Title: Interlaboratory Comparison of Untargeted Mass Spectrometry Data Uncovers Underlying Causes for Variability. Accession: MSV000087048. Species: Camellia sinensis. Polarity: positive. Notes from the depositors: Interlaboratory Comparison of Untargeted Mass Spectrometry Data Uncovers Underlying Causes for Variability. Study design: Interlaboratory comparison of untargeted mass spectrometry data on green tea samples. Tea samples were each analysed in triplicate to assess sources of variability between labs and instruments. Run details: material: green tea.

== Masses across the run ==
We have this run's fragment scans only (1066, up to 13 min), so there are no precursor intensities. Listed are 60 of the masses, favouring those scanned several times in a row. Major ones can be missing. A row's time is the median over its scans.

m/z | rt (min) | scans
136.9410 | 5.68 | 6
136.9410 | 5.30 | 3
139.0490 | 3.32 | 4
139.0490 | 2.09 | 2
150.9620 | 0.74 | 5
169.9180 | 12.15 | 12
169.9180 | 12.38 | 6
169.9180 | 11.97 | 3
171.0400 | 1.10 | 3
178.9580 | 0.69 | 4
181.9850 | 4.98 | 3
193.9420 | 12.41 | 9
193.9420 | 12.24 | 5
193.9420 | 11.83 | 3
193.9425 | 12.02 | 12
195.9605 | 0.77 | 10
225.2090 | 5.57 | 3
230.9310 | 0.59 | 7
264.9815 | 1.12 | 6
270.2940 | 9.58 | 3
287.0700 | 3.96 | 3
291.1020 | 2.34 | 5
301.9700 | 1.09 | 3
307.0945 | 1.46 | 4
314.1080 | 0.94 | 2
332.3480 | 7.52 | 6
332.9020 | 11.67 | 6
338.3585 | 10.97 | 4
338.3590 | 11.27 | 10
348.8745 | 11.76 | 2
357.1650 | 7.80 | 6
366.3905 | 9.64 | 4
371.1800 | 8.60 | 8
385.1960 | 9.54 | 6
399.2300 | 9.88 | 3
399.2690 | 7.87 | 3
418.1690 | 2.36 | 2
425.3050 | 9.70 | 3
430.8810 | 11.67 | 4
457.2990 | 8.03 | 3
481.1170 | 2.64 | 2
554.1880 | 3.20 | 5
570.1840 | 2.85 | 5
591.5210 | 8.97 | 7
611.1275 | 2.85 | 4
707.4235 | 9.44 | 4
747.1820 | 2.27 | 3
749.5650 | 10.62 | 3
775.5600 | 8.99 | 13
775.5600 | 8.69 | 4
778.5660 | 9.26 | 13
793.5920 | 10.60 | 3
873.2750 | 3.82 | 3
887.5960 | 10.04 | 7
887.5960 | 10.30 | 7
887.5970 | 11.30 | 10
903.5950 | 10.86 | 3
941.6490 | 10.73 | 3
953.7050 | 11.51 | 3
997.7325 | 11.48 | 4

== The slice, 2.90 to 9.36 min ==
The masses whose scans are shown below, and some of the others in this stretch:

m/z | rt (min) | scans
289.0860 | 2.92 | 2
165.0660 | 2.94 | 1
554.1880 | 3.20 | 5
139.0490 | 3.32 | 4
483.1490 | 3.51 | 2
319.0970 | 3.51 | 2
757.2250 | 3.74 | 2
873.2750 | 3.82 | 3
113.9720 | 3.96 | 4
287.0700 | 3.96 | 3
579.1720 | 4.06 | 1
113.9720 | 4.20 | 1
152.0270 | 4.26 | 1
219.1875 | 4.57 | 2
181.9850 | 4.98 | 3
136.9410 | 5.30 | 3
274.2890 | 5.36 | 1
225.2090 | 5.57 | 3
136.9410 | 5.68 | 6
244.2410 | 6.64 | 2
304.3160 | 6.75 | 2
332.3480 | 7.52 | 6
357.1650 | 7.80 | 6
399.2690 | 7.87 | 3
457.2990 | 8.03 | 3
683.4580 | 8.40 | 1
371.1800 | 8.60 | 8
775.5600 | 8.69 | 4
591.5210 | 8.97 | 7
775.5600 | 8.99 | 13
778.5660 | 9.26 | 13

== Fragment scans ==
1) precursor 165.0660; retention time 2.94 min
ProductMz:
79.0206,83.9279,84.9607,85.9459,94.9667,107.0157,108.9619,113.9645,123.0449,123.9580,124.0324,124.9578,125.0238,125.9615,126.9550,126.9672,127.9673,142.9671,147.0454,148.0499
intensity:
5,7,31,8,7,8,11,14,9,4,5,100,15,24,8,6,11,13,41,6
Likely inorganic or metal-containing ion. This scan alone may not settle the call. Confidence 0.78.

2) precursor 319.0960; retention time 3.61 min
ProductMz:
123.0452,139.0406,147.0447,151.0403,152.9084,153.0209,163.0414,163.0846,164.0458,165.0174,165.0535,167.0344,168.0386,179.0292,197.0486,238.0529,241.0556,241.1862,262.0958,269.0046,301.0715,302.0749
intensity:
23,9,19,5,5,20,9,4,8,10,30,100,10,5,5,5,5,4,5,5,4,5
Ion formula probably C20H15O4+. This scan alone may not settle the call. Confidence 0.80.
Peak formulas, by exact mass:
  m/z 167.0344 C8H7O4+
  m/z 165.0535 C9H9O3+
  m/z 165.0174 C8H5O4+
  m/z 151.0403 C8H7O3+
  m/z 147.0447 C9H7O2+
  m/z 123.0452 C7H7O2+

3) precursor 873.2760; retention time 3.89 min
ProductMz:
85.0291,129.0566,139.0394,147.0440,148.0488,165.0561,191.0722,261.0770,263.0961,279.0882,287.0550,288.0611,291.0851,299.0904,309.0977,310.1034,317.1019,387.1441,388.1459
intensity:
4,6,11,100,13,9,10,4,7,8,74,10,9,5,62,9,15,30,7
Ion formula probably C42H49O20+. Another ion of the same compound would help confirm this. Confidence 0.72.
Peak formulas, by exact mass:
  m/z 387.1441 C21H23O7+
  m/z 317.1019 C17H17O6+
  m/z 309.0977 C15H17O7+
  m/z 299.0904 C17H15O5+
  m/z 291.0851 C15H15O6+
  m/z 287.0550 C15H11O6+
  m/z 279.0882 C14H15O6+
  m/z 261.0770 C14H13O5+
  m/z 191.0722 C11H11O3+
  m/z 165.0561 C9H9O3+
  m/z 147.0440 C9H7O2+
  m/z 139.0394 C7H7O3+
  m/z 85.0291 C4H5O2+

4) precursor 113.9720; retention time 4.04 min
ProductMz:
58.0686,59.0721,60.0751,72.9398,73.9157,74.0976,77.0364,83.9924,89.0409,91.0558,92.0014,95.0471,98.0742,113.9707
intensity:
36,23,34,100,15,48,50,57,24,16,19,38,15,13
Likely inorganic or metal-containing ion. This scan alone may not settle the call. Confidence 0.78.

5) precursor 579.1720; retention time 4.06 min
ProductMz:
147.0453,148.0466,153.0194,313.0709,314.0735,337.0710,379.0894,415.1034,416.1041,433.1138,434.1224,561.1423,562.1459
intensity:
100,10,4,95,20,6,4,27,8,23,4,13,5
[M+H]+ of C27H30O14; a weak lead is Vitexin-2''-O-rhamnoside, CC1OC(OC2C(c3c(O)cc(O)c4c(=O)cc(-c5ccc(O)cc5)oc34)OC(CO)C(O)C2O)C(O)C(O)C1O or something close to it. Confidence 0.60.
Ranked candidates for C27H30O14 [M+H]+:
  Vitexin-2''-O-rhamnoside, CC1OC(OC2C(c3c(O)cc(O)c4c(=O)cc(-c5ccc(O)cc5)oc34)OC(CO)C(O)C2O)C(O)C(O)C1O (24%)
  not listed (76%)
Peak formulas, by exact mass:
  m/z 433.1138 C21H21O10+
  m/z 415.1034 C21H19O9+
  m/z 379.0894 C14H19O12+
  m/z 337.0710 C19H13O6+
  m/z 313.0709 C17H13O6+
  m/z 153.0194 C7H5O4+
  m/z 147.0453 C9H7O2+

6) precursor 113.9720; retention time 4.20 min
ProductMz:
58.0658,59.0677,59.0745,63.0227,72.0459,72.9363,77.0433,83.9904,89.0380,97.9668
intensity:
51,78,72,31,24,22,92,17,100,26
Likely inorganic or metal-containing ion. This scan alone may not settle the call. Confidence 0.78.

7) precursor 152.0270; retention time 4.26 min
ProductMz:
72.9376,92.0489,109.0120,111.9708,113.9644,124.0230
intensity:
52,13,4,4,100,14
Likely inorganic or metal-containing ion. Confidence 0.80.

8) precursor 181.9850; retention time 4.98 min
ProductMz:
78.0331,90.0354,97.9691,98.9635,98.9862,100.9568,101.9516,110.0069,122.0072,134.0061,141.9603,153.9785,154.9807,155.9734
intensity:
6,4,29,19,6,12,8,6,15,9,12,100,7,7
Likely inorganic or metal-containing ion. Confidence 0.80.

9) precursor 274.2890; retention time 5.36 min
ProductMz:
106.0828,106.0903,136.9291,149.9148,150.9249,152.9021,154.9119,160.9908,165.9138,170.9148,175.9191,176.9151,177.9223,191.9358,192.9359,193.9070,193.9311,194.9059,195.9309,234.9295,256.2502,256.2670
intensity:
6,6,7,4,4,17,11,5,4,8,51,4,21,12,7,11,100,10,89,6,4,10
Likely inorganic or metal-containing ion. Confidence 0.80.

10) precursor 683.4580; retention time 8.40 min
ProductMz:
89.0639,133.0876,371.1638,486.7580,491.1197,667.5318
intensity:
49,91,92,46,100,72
Likely siloxane background ion. This scan alone may not settle the call. Confidence 0.93.

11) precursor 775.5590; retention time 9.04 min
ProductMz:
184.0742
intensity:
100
Ion formula probably C41H80N2O9P+. Confidence 0.79.

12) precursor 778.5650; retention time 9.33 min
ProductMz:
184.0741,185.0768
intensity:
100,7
C41H81NO10P+; most likely C41H80NO10P as [M+H]+. No structure assigned. Confidence 0.76. Likely class: Glycerophospholipids. This scan alone may not settle the call.

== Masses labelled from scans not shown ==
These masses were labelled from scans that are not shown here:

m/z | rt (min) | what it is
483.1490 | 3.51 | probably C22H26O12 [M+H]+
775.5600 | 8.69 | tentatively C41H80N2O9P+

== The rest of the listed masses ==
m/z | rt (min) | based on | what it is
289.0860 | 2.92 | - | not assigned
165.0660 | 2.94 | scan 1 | probably an inorganic or metal-containing ion
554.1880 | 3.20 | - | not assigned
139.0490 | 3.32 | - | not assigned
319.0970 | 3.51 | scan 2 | tentatively C20H15O4+
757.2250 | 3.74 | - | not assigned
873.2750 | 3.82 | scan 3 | tentatively C42H49O20+
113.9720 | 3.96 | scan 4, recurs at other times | probably an inorganic or metal-containing ion (perhaps background, or a peak's tail)
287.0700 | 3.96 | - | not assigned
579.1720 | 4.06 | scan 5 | tentatively Vitexin-2''-O-rhamnoside or an isomer, C27H30O14 [M+H]+
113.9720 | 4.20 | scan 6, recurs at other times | probably an inorganic or metal-containing ion (perhaps background, or a peak's tail)
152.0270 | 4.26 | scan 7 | probably an inorganic or metal-containing ion
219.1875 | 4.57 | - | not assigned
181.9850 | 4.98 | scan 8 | probably an inorganic or metal-containing ion
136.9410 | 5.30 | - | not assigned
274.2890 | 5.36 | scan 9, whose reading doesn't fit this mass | not assigned
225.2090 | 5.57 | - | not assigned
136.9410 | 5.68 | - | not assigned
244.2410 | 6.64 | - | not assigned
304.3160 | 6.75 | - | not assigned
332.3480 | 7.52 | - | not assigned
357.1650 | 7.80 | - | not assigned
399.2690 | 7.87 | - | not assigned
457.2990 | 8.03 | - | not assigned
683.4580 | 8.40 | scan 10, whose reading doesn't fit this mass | not assigned
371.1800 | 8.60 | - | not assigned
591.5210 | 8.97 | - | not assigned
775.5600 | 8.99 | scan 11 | tentatively C41H80N2O9P+
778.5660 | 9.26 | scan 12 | probably C41H80NO10P [M+H]+